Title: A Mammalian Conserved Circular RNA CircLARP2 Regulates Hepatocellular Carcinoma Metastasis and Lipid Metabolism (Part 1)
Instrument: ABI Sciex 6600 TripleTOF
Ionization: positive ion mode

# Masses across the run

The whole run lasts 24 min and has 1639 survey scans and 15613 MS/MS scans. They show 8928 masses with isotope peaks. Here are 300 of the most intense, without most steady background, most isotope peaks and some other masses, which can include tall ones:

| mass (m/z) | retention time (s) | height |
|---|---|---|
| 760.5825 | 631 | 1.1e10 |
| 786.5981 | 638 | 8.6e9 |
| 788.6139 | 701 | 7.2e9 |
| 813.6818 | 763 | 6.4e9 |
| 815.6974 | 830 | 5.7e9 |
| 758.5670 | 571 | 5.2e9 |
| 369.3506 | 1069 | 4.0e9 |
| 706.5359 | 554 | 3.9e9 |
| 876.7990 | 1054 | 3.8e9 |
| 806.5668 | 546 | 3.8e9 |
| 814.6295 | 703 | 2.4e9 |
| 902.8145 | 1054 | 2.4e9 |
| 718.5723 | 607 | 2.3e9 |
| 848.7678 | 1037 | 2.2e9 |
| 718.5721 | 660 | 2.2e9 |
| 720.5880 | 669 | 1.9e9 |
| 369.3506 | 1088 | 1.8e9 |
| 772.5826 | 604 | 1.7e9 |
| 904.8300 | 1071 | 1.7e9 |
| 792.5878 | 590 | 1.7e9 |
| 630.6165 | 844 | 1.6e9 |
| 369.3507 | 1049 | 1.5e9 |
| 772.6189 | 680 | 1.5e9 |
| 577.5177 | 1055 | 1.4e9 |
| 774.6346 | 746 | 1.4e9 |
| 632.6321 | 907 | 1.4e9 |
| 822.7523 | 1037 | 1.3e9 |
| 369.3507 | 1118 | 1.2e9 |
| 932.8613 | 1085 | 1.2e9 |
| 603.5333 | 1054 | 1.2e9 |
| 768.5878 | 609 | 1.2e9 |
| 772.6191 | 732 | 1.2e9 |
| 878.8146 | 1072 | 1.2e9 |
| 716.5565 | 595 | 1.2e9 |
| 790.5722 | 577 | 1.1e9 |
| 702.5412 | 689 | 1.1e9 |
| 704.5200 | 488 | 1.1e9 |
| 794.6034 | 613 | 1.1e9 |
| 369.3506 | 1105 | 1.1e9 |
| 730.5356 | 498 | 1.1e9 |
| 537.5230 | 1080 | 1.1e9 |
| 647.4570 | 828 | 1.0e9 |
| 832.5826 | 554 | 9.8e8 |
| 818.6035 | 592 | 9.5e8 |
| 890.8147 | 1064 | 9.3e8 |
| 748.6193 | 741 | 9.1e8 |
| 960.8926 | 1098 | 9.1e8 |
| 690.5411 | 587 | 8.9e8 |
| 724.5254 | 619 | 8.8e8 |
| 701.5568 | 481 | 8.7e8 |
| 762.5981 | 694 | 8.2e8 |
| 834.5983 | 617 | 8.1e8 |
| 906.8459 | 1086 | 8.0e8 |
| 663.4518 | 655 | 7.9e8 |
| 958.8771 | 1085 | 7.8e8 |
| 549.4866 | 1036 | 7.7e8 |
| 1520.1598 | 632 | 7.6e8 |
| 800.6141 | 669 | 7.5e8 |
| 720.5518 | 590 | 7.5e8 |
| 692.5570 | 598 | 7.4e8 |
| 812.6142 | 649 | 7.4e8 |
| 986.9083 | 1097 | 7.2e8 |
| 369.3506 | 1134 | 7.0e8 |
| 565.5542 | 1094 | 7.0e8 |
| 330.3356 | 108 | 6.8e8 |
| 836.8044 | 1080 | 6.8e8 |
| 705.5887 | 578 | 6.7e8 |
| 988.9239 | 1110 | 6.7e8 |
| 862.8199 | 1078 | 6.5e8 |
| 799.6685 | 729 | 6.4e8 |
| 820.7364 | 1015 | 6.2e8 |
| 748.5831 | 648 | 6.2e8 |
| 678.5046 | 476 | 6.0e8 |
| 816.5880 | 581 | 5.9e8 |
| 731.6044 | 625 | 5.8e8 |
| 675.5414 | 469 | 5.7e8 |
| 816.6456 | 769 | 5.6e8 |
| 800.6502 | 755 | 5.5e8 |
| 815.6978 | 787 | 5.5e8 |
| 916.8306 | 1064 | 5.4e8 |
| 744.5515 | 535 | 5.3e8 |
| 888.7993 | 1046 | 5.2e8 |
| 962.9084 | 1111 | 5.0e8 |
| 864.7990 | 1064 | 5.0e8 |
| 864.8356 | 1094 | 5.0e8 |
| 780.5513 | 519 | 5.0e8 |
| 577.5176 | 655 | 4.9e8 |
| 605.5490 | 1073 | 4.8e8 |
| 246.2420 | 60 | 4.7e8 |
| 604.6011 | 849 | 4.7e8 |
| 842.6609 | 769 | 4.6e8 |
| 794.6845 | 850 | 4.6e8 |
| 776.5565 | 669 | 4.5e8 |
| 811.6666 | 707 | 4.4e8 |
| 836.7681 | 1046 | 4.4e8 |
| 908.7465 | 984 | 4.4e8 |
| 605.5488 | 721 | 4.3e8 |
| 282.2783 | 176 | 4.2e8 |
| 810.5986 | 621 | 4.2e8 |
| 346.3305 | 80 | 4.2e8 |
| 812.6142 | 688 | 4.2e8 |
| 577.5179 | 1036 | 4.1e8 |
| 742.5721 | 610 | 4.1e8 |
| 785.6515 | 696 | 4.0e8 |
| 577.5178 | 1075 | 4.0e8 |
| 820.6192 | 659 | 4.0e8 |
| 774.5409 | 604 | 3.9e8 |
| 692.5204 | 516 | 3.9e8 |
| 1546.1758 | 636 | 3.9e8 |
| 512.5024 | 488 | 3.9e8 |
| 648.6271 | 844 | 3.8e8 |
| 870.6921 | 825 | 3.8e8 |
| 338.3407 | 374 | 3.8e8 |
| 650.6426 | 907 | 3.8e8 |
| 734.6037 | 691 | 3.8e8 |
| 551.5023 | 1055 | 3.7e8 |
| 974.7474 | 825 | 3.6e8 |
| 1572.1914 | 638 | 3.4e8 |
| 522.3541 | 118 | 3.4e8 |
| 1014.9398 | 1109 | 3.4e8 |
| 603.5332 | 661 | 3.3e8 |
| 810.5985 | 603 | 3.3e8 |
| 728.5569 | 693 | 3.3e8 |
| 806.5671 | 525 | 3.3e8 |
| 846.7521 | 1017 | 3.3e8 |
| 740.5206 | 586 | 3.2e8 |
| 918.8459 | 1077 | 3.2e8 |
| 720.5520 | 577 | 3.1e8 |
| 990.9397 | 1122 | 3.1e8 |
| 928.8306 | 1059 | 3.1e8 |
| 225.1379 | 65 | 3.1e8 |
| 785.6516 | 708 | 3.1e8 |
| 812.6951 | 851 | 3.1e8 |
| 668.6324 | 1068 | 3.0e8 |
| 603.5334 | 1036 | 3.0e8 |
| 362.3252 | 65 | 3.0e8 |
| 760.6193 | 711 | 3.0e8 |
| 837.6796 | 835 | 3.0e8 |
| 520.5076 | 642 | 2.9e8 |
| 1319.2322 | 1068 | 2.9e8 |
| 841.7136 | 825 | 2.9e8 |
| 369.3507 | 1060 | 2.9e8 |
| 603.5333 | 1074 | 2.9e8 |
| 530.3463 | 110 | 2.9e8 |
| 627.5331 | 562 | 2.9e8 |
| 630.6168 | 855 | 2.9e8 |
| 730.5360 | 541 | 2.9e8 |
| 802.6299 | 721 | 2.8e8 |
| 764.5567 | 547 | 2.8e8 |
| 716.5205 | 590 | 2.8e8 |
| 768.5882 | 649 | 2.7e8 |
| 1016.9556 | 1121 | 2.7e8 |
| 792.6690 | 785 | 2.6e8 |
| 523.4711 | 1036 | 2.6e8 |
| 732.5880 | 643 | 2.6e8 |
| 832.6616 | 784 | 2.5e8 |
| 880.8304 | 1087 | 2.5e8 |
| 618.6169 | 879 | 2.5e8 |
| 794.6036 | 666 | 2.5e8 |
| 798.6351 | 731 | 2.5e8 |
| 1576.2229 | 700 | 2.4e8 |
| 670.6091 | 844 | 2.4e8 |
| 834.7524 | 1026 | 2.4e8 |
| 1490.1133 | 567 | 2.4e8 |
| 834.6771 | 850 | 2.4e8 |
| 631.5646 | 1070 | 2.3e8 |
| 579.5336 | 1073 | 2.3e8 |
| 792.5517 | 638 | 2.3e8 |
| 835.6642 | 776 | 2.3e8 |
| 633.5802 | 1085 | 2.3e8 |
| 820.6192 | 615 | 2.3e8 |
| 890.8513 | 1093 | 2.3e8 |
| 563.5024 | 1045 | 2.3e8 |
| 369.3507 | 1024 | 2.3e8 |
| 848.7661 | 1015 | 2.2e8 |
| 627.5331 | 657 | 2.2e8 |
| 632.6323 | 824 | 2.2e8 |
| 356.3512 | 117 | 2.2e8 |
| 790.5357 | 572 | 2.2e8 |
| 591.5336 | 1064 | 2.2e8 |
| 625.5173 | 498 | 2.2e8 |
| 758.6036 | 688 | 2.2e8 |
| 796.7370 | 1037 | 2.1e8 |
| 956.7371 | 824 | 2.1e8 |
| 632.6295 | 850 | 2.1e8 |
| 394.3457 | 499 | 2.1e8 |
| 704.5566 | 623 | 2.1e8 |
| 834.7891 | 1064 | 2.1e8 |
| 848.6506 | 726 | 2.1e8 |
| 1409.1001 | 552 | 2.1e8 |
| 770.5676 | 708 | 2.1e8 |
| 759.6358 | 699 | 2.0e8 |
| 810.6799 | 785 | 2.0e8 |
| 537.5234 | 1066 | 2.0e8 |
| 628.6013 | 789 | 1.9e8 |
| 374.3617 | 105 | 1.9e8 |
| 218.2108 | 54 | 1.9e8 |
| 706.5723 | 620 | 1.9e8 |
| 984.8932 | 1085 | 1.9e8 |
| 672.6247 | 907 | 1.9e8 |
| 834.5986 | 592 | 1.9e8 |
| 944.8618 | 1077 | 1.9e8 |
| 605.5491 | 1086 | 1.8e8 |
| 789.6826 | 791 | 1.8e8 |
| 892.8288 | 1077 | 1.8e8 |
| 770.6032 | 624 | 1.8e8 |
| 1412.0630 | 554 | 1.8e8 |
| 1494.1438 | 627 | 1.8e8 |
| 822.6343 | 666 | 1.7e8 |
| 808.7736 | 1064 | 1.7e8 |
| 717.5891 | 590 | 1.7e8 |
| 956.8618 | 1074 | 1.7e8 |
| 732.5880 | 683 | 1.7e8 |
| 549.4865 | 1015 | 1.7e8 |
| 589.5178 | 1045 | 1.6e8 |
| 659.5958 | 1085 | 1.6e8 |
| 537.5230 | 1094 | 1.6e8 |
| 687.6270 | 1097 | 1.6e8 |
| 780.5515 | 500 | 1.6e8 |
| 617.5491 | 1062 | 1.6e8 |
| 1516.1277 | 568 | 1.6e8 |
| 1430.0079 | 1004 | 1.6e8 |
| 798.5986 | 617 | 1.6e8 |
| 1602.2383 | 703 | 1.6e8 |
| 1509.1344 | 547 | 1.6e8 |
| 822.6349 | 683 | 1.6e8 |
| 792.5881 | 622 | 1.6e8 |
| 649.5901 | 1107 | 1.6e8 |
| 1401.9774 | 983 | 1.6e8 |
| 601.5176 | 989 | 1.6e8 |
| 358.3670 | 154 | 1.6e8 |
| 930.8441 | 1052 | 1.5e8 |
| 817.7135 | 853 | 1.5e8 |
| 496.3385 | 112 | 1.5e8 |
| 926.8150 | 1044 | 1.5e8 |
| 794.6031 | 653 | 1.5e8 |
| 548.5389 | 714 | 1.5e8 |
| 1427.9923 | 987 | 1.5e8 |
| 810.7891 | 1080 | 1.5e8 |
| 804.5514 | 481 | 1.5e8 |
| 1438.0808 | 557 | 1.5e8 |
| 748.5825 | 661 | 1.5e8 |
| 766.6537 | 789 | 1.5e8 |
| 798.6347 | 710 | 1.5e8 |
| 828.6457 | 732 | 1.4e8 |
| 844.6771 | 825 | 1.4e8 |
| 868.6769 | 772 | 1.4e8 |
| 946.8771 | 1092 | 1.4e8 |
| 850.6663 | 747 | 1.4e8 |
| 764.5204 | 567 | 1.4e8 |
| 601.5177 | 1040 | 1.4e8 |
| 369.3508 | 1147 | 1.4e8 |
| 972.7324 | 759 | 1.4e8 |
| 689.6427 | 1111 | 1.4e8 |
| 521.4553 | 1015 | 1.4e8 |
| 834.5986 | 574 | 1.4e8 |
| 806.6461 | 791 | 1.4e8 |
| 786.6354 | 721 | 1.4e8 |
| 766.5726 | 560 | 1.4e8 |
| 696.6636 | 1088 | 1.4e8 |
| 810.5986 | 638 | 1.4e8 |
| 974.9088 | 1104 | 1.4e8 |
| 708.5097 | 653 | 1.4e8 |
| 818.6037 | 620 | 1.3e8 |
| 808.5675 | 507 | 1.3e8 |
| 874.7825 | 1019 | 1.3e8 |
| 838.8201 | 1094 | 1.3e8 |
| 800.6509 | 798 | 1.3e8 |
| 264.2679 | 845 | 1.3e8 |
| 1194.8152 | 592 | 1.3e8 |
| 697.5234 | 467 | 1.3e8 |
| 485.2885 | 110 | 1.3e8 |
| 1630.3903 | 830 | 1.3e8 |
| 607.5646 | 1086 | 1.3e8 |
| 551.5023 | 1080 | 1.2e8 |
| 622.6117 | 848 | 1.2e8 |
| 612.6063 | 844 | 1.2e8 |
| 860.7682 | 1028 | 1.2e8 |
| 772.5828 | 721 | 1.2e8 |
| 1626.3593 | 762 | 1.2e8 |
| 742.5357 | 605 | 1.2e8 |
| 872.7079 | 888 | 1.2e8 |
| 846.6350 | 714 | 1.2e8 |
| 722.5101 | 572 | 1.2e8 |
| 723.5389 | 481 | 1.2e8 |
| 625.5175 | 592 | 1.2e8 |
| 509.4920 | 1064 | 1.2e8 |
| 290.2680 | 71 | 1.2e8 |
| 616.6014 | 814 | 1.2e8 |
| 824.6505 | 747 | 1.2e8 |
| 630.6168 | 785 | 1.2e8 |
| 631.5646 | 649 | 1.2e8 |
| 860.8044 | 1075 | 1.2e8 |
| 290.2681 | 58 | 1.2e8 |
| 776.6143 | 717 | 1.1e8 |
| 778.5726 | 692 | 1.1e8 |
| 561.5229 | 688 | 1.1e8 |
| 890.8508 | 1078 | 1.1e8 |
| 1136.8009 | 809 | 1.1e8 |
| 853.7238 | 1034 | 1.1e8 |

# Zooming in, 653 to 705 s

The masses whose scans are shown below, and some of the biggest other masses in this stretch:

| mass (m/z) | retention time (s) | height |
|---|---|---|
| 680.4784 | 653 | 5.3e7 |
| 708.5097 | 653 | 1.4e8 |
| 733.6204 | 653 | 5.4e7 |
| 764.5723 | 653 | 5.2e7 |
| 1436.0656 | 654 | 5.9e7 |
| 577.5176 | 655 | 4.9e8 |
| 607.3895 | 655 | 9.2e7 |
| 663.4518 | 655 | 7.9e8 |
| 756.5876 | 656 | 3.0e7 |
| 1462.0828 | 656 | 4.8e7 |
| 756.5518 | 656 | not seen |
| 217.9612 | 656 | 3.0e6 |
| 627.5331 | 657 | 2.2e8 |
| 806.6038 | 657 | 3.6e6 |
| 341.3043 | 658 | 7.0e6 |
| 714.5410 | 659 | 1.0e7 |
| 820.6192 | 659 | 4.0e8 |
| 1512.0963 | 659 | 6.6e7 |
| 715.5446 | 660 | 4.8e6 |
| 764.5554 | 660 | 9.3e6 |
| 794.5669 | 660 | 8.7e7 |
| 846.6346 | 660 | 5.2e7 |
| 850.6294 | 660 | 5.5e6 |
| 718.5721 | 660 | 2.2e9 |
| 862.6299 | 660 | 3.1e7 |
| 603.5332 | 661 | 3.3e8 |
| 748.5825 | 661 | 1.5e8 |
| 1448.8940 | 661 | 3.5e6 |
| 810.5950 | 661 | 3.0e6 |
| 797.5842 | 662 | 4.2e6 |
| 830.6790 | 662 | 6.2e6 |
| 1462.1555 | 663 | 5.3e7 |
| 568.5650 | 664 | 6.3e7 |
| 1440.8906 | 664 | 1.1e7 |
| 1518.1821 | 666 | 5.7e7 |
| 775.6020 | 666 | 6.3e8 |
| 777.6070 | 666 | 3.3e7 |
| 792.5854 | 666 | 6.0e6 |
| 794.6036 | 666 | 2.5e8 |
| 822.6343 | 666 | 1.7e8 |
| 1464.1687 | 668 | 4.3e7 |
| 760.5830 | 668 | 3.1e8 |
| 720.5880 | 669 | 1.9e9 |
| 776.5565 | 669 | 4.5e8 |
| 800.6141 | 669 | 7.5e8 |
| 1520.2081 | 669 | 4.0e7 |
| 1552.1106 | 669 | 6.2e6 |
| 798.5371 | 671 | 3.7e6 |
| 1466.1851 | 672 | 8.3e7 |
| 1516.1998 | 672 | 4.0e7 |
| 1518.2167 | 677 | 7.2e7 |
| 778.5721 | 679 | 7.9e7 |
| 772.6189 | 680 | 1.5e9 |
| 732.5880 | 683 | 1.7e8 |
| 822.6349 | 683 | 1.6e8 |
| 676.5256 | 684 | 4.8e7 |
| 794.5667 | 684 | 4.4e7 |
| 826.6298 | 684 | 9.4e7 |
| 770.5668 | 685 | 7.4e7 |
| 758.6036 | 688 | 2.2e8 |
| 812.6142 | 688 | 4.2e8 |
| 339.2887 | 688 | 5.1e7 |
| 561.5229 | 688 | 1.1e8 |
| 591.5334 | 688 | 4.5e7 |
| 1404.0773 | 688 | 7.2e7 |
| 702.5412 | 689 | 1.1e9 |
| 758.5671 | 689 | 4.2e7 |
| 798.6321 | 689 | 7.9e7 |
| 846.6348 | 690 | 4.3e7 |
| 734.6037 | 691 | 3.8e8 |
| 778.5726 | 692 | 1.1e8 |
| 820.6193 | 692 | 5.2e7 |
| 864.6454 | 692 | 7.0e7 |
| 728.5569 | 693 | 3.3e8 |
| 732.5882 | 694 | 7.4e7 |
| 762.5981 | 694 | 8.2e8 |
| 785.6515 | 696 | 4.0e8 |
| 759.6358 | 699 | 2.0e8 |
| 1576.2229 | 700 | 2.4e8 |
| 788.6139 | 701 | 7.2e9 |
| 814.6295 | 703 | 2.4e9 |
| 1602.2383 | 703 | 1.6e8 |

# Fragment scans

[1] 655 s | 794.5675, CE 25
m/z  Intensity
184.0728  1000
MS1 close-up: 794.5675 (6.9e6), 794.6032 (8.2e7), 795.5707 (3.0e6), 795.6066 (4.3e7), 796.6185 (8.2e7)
C45H81NO8P+; most likely C45H80NO8P as [M+H]+. No structure assigned. Estimated probability 0.98.
Peak formulas, by exact mass:
- 184.0728: C5H15NO4P+

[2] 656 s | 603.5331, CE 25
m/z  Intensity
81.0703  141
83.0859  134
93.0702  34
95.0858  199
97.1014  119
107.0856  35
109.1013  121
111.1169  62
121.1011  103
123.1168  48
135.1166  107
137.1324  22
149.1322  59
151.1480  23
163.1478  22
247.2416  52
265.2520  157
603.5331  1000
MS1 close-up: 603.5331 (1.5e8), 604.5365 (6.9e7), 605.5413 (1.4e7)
The ion is C39H71O4+. Estimated probability 1.00. Class: Glycerolipids.
Peak formulas, by exact mass:
- 603.5331: C39H71O4+ precursor
- 265.2520: C18H33O+
- 247.2416: C18H31+
- 163.1478: C12H19+
- 151.1480: C11H19+
- 149.1322: C11H17+
- 137.1324: C10H17+
- 135.1166: C10H15+
- 123.1168: C9H15+
- 121.1011: C9H13+
- 111.1169: C8H15+
- 109.1013: C8H13+
- 107.0856: C8H11+
- 97.1014: C7H13+
- 95.0858: C7H11+
- 93.0702: C7H9+
- 83.0859: C6H11+
- 81.0703: C6H9+

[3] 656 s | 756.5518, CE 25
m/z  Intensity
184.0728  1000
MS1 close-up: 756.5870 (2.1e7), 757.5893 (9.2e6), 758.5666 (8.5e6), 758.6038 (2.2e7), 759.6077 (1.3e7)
Lipid PC 34:3 (C42H78NO8P, [M+H]+); chains and positions are not fixed. Estimated probability 0.96.
Peak formulas, by exact mass:
- 184.0728: C5H15NO4P+

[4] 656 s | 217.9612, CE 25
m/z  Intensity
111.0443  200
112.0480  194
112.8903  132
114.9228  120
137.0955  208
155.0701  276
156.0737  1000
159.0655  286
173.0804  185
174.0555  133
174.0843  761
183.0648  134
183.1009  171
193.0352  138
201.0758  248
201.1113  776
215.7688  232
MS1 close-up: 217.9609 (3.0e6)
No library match. No confident formula.

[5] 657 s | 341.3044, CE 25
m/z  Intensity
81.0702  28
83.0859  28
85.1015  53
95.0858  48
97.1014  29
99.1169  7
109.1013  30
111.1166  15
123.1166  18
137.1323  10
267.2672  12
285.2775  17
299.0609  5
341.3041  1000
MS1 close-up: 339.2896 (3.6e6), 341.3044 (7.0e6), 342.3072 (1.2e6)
The ion is C21H41O3+. Estimated probability 1.00.
Peak formulas, by exact mass:
- 341.3041: C21H41O3+ precursor
- 137.1323: C10H17+
- 123.1166: C9H15+
- 111.1166: C8H15+
- 109.1013: C8H13+
- 99.1169: C7H15+
- 97.1014: C7H13+
- 95.0858: C7H11+
- 85.1015: C6H13+
- 83.0859: C6H11+
- 81.0702: C6H9+

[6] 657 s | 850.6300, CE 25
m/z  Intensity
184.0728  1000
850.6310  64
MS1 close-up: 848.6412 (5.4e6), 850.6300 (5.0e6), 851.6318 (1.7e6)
The ion is C49H89NO8P+. Estimated probability 0.93. Class: Glycerophospholipids.
Peak formulas, by exact mass:
- 850.6310: C49H89NO8P+ precursor
- 184.0728: C5H15NO4P+

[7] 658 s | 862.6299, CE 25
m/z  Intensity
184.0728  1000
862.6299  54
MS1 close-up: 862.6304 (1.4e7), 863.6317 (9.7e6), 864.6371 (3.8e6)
C50H89NO8P+; most likely C50H88NO8P as [M+H]+. No structure assigned. Estimated probability 0.93. Class: Glycerophospholipids.
Peak formulas, by exact mass:
- 862.6299: C50H89NO8P+ precursor
- 184.0728: C5H15NO4P+

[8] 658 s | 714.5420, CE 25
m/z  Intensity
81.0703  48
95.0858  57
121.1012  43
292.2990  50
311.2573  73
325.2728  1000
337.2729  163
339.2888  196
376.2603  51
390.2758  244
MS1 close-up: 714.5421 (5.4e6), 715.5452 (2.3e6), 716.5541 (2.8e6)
The ion is C40H77NO7P+.

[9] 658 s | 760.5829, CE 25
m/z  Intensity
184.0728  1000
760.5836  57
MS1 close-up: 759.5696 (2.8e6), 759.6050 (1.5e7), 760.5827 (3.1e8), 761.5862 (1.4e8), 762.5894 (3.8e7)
C42H83NO8P+; most likely C42H82NO8P as [M+H]+. No structure assigned. Estimated probability 0.94. Class: Glycerophospholipids.
Peak formulas, by exact mass:
- 760.5836: C42H83NO8P+ precursor
- 184.0728: C5H15NO4P+

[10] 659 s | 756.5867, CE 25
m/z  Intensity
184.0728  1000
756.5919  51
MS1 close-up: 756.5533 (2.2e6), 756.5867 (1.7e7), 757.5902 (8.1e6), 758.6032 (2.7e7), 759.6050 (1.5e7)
Tentative composition C43H83NO7P+.
Peak formulas, by exact mass:
- 756.5919: C43H83NO7P+ precursor
- 184.0728: C5H15NO4P+

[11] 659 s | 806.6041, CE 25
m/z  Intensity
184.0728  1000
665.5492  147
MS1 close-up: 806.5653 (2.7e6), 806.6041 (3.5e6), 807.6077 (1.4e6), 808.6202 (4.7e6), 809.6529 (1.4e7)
Tentative composition C47H85NO7P+.
Peak formulas, by exact mass:
- 184.0728: C5H15NO4P+

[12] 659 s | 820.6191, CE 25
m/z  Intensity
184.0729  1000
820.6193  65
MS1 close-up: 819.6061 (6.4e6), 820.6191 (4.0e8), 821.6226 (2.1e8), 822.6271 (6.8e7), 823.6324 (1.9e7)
C48H87NO7P+; most likely C48H86NO7P as [M+H]+. No structure assigned. Estimated probability 0.91. Class: Glycerophospholipids.
Peak formulas, by exact mass:
- 820.6193: C48H87NO7P+ precursor
- 184.0729: C5H15NO4P+

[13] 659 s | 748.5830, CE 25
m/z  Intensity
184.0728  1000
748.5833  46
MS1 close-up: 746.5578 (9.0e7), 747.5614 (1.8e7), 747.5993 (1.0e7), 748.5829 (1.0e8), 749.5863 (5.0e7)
C41H83NO8P+; most likely C41H82NO8P as [M+H]+. No structure assigned. Estimated probability 0.99. Class: Glycerophospholipids.
Peak formulas, by exact mass:
- 748.5833: C41H83NO8P+ precursor
- 184.0728: C5H15NO4P+

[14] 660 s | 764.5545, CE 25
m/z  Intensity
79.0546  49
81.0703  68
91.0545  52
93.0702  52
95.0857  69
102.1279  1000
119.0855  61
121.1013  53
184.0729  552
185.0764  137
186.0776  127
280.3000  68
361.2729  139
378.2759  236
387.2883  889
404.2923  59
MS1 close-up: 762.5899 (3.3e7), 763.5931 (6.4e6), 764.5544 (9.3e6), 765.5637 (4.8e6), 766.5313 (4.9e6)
Lipid: PC O-36:6 (C44H78NO7P, [M+H]+).
Peak formulas, by exact mass:
- 404.2923: C21H43NO4P+
- 387.2883: C25H39O3+
- 378.2759: C19H41NO4P+
- 361.2729: C23H37O3+
- 280.3000: C19H38N+
- 184.0729: C5H15NO4P+
- 121.1013: C9H13+
- 119.0855: C9H11+
- 102.1279: C6H16N+
- 95.0857: C7H11+
- 93.0702: C7H9+
- 91.0545: C7H7+
- 81.0703: C6H9+
- 79.0546: C6H7+

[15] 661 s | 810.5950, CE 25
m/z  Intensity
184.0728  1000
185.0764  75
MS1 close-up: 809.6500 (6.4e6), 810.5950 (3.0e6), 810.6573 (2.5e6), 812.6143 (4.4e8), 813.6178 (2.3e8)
C46H85NO8P+; most likely C46H84NO8P as [M+H]+. No structure assigned. Estimated probability 0.96. Class: Glycerophospholipids.
Peak formulas, by exact mass:
- 184.0728: C5H15NO4P+

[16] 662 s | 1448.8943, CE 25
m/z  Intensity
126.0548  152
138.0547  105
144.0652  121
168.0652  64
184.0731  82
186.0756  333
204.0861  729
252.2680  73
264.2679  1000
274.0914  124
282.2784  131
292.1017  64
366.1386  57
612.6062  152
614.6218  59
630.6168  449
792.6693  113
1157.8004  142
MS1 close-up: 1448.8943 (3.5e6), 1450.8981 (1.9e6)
Tentative composition C73H130N3O25+. This ion alone may not settle the call. Estimated probability 0.90.
Peak formulas, by exact mass:
- 366.1386: C14H24NO10+
- 282.2784: C18H36NO+
- 274.0914: C11H16NO7+
- 264.2679: C18H34N+
- 252.2680: C17H34N+
- 204.0861: C8H14NO5+
- 186.0756: C8H12NO4+
- 168.0652: C8H10NO3+
- 144.0652: C6H10NO3+
- 138.0547: C7H8NO2+
- 126.0548: C6H8NO2+

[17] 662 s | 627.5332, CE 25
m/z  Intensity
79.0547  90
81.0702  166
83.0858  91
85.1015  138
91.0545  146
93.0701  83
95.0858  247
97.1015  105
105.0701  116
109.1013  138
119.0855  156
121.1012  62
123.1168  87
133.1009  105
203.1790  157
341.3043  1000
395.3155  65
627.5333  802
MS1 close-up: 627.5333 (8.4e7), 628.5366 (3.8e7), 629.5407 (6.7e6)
The ion is C41H71O4+. Estimated probability 0.96.
Peak formulas, by exact mass:
- 627.5333: C41H71O4+ precursor
- 395.3155: C24H43O4+
- 341.3043: C21H41O3+
- 203.1790: C15H23+
- 133.1009: C10H13+
- 123.1168: C9H15+
- 121.1012: C9H13+
- 119.0855: C9H11+
- 109.1013: C8H13+
- 105.0701: C8H9+
- 97.1015: C7H13+
- 95.0858: C7H11+
- 93.0701: C7H9+
- 91.0545: C7H7+
- 85.1015: C6H13+
- 83.0858: C6H11+
- 81.0702: C6H9+
- 79.0547: C6H7+

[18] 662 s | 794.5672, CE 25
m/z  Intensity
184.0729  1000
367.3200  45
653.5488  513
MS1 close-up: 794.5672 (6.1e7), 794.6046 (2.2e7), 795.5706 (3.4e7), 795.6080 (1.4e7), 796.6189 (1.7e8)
The ion is C45H81NO8P+. Estimated probability 0.99.
Peak formulas, by exact mass:
- 367.3200: C23H43O3+
- 184.0729: C5H15NO4P+

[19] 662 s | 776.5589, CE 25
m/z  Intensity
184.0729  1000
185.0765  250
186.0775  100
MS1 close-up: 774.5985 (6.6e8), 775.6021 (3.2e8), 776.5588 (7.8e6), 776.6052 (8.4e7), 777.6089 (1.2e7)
The ion is C45H79NO7P+. Estimated probability 0.95.
Peak formulas, by exact mass:
- 184.0729: C5H15NO4P+

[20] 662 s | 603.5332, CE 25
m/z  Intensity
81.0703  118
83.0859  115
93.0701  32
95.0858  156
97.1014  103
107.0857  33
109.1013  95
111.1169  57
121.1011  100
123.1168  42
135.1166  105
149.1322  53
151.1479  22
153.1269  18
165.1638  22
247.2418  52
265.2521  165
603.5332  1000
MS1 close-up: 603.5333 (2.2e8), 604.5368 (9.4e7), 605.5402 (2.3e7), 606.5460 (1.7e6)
The ion is C39H71O4+. Estimated probability 1.00.
Peak formulas, by exact mass:
- 603.5332: C39H71O4+ precursor
- 265.2521: C18H33O+
- 247.2418: C18H31+
- 165.1638: C12H21+
- 153.1269: C10H17O+
- 151.1479: C11H19+
- 149.1322: C11H17+
- 135.1166: C10H15+
- 123.1168: C9H15+
- 121.1011: C9H13+
- 111.1169: C8H15+
- 109.1013: C8H13+
- 107.0857: C8H11+
- 97.1014: C7H13+
- 95.0858: C7H11+
- 93.0701: C7H9+
- 83.0859: C6H11+
- 81.0703: C6H9+

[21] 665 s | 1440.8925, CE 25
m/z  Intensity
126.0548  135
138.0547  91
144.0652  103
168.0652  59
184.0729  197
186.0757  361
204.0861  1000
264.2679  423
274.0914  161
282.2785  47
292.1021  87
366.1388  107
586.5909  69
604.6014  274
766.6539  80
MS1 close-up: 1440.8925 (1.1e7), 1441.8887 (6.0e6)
[M+H]+ of C71H129N3O26; a weak lead is GM2 d18:1/22:0, CCCCCCCCCCCCCC=CC(O)C(COC1OC(CO)C(OC2OC(CO)C(OC3OC(CO)C(O)C(O)C3NC(C)=O)C(OC3(C(=O)O)CC(O)C(NC(C)=O)C(C(O)C(O)CO)O3)C2O)C(O)C1O)NC(=O)CCCCCCCCCCCCCCCCCCCCC or something close to it. Estimated probability 0.52. Class: Sphingolipids.
Candidates for C71H129N3O26 [M+H]+, with the chance of each:
- 0.28 GM2 d18:1/22:0, CCCCCCCCCCCCCC=CC(O)C(COC1OC(CO)C(OC2OC(CO)C(OC3OC(CO)C(O)C(O)C3NC(C)=O)C(OC3(C(=O)O)CC(O)C(NC(C)=O)C(C(O)C(O)CO)O3)C2O)C(O)C1O)NC(=O)CCCCCCCCCCCCCCCCCCCCC
- 0.72 none of these
Peak formulas, by exact mass:
- 366.1388: C14H24NO10+
- 292.1021: C11H18NO8+
- 282.2785: C18H36NO+
- 274.0914: C11H16NO7+
- 264.2679: C18H34N+
- 204.0861: C8H14NO5+
- 186.0757: C8H12NO4+
- 168.0652: C8H10NO3+
- 144.0652: C6H10NO3+
- 138.0547: C7H8NO2+
- 126.0548: C6H8NO2+

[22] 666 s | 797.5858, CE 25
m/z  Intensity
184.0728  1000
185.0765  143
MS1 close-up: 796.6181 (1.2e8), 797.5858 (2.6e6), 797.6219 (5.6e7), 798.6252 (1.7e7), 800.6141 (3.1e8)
Tentative composition C45H83NO8P+. The spectrum may be mixed.

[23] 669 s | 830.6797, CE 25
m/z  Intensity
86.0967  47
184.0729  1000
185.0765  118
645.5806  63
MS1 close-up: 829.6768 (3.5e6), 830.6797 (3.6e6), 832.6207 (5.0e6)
Probably SM 42:2;O3, C47H93N2O7P, as [M+H]+. The selected precursor is its M+1 isotope peak. Estimated probability 0.75.

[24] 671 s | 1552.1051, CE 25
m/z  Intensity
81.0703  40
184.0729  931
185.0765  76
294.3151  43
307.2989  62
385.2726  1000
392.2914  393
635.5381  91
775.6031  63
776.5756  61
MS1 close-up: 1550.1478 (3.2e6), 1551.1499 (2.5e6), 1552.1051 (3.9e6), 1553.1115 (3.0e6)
Elutes with scan 19, and the two masses fit one molecule, C45H78NO7P, as [M+H]+ there and [2M+H]+ here. Probably PE O-40:7, C45H78NO7P, as [2M+H]+. This ion alone may not settle the call. Estimated probability 0.75.
Peak formulas, by exact mass:
- 392.2914: C24H40O4+•
- 385.2726: C18H42O6P+
- 307.2989: C21H39O+
- 294.3151: C20H40N+
- 184.0729: C5H15NO4P+
- 81.0703: C6H9+

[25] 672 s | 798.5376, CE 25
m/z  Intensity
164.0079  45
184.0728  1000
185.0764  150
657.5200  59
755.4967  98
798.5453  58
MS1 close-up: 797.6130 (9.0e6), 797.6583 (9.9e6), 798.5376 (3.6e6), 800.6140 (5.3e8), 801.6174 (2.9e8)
Elutes with scan 19, and the two masses fit one molecule, C45H78NO7P, as [M+H]+ there and [M+Na]+ here. So this ion is probably C45H78NNaO7P+.
Peak formulas, by exact mass:
- 798.5453: C45H78NNaO7P+ precursor
- 755.4967: C43H73NaO7P+ (C2H5N lost)
- 164.0079: C2H8NNaO4P+

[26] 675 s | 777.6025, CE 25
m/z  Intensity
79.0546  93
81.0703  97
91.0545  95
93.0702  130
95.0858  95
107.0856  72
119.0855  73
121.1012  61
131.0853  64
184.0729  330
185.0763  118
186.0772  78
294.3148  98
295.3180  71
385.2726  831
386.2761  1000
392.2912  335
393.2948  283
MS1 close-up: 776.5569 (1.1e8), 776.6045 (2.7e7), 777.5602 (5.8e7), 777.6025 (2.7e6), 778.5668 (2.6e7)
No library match. No confident formula. Fragments with one fitting formula: 131.0853 C10H11+, 121.1012 C9H13+, 119.0855 C9H11+, 107.0856 C8H11+, 95.0858 C7H11+, 93.0702 C7H9+, 91.0545 C7H7+, 81.0703 C6H9+, 79.0546 C6H7+. The spectrum may be mixed.

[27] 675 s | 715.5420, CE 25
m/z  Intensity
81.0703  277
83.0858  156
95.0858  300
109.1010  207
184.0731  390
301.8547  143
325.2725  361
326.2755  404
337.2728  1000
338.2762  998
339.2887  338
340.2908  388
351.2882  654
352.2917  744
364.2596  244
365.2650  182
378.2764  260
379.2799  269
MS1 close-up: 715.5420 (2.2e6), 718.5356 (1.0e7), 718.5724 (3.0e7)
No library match. No confident formula. Fragments with one fitting formula: 109.1010 C8H13+, 95.0858 C7H11+, 83.0858 C6H11+, 81.0703 C6H9+.

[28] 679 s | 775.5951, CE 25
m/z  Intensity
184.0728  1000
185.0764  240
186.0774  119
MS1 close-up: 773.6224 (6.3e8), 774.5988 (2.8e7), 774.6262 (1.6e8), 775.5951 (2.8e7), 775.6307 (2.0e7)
Tentative composition C42H84N2O8P+. This ion alone may not settle the call. Estimated probability 0.79.
Peak formulas, by exact mass:
- 184.0728: C5H15NO4P+

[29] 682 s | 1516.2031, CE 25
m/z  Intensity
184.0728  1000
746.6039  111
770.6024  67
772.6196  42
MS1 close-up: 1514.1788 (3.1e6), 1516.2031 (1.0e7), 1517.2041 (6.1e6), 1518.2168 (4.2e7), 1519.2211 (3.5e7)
Tentative composition C86H169N2O14P2+.
Peak formulas, by exact mass:
- 184.0728: C5H15NO4P+

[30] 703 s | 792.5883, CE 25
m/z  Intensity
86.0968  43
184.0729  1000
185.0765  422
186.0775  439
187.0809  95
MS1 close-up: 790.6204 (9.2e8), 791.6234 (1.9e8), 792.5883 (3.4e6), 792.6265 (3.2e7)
C46H83NO7P+; most likely C46H82NO7P as [M+H]+. No structure assigned. Estimated probability 0.86. The spectrum may be mixed.
Peak formulas, by exact mass:
- 184.0729: C5H15NO4P+
- 86.0968: C5H12N+

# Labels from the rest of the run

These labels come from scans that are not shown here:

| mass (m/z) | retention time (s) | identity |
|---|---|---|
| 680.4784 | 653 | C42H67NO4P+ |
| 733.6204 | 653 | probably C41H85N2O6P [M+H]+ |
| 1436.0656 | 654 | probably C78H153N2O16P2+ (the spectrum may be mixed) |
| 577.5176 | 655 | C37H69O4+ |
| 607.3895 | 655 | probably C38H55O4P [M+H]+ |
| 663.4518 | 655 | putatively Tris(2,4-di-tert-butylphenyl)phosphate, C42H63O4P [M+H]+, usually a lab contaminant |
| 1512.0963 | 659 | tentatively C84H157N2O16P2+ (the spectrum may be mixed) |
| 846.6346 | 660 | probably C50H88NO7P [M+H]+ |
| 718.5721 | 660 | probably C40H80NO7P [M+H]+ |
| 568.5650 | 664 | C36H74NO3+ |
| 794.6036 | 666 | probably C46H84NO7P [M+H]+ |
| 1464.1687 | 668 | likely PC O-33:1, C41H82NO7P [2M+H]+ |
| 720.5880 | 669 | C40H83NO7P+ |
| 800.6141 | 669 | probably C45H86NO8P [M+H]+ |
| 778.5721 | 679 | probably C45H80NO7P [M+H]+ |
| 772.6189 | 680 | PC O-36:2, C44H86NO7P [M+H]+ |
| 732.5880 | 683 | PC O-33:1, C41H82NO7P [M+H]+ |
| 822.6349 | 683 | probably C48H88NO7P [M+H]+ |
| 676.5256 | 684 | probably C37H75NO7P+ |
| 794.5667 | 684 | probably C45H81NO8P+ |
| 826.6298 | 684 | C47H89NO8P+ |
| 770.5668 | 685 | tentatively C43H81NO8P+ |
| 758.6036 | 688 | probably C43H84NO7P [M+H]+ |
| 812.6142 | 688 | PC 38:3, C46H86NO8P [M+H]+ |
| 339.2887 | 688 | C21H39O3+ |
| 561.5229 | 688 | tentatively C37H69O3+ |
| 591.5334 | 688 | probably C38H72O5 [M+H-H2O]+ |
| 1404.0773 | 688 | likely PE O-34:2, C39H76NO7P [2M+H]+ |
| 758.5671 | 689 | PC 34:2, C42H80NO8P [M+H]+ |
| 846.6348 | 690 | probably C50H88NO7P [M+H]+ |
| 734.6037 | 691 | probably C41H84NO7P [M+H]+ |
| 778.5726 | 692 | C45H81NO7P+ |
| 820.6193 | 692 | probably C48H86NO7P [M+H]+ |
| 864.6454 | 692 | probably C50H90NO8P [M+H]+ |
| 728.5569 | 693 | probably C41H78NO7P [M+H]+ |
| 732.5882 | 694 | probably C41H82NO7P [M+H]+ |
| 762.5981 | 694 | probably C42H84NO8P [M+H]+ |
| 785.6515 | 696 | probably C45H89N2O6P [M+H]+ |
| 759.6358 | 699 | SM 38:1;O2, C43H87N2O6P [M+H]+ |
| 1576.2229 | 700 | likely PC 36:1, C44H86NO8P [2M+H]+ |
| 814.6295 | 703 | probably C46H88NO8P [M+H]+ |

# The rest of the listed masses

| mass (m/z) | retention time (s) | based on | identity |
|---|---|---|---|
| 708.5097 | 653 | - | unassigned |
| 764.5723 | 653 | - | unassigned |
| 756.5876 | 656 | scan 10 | tentatively C43H83NO7P+ |
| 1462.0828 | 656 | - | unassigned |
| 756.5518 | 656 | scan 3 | PC 34:3, C42H78NO8P [M+H]+ (not in the survey scan, so doubtful) |
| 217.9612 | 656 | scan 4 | unassigned |
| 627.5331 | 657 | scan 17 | C41H71O4+ |
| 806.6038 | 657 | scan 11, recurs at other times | tentatively C47H85NO7P+ (perhaps background, or a peak's tail) |
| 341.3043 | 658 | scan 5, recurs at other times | C21H41O3+ (perhaps background, or a peak's tail) |
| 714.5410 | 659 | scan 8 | probably C40H77NO7P+ |
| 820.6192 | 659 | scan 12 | probably C48H86NO7P [M+H]+ |
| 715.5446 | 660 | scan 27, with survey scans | probably an isotope peak of 714.5410 |
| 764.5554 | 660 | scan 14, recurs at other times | PC O-36:6, C44H78NO7P [M+H]+ (perhaps background, or a peak's tail) |
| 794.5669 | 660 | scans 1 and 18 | probably C45H80NO8P [M+H]+ |
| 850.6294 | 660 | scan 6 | C49H89NO8P+ |
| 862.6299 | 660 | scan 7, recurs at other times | probably C50H88NO8P [M+H]+ (perhaps background, or a peak's tail) |
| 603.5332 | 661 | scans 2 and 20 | C39H71O4+ |
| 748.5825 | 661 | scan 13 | probably C41H82NO8P [M+H]+ |
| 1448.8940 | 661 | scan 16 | tentatively C73H130N3O25+ |
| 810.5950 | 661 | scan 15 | probably C46H84NO8P [M+H]+ |
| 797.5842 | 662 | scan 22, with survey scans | probably an isotope peak of 794.5669 |
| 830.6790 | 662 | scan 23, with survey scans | probably an isotope peak of 829.6761 |
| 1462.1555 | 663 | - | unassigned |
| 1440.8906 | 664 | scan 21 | tentatively GM2 d18:1/22:0 or an isomer, C71H129N3O26 [M+H]+ |
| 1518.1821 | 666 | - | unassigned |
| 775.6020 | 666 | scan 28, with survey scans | probably an isotope peak of 774.5984, and not the ion that its scan alone suggests |
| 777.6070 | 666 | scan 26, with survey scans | probably an isotope peak of 774.5984 |
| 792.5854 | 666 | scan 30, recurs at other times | probably C46H82NO7P [M+H]+ (the spectrum may be mixed) (perhaps background, or a peak's tail) |
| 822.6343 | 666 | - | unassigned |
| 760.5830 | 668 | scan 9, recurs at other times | probably C42H82NO8P [M+H]+ (perhaps background, or a peak's tail) |
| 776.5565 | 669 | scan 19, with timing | probably [M+H]+ of the molecule that gives 1552.1106 (likely PE O-40:7) |
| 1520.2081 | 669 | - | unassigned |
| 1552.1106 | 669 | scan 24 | likely PE O-40:7, C45H78NO7P [2M+H]+ |
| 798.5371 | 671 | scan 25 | tentatively C45H78NNaO7P+ (the spectrum may be mixed) |
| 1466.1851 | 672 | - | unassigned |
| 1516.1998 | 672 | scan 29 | tentatively C86H169N2O14P2+ |
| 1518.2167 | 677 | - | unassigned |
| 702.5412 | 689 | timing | probably [M+H]+ of the molecule that gives 1404.0773 (likely PE O-34:2) |
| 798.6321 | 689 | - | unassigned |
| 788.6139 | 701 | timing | probably [M+H]+ of the molecule that gives 1576.2229 (likely PC 36:1) |
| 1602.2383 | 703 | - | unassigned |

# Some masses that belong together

- At 669 s, 2 masses probably come from one molecule, likely PE O-40:7 (C45H78NO7P): 1552.1106 [2M+H]+ and 776.5565 [M+H]+.
- At 688 s, 2 masses probably come from one molecule, likely PE O-34:2 (C39H76NO7P): 1404.0773 [2M+H]+ and 702.5412 [M+H]+.
- At 700 s, 2 masses probably come from one molecule, likely PC 36:1 (C44H86NO8P): 1576.2229 [2M+H]+ and 788.6139 [M+H]+.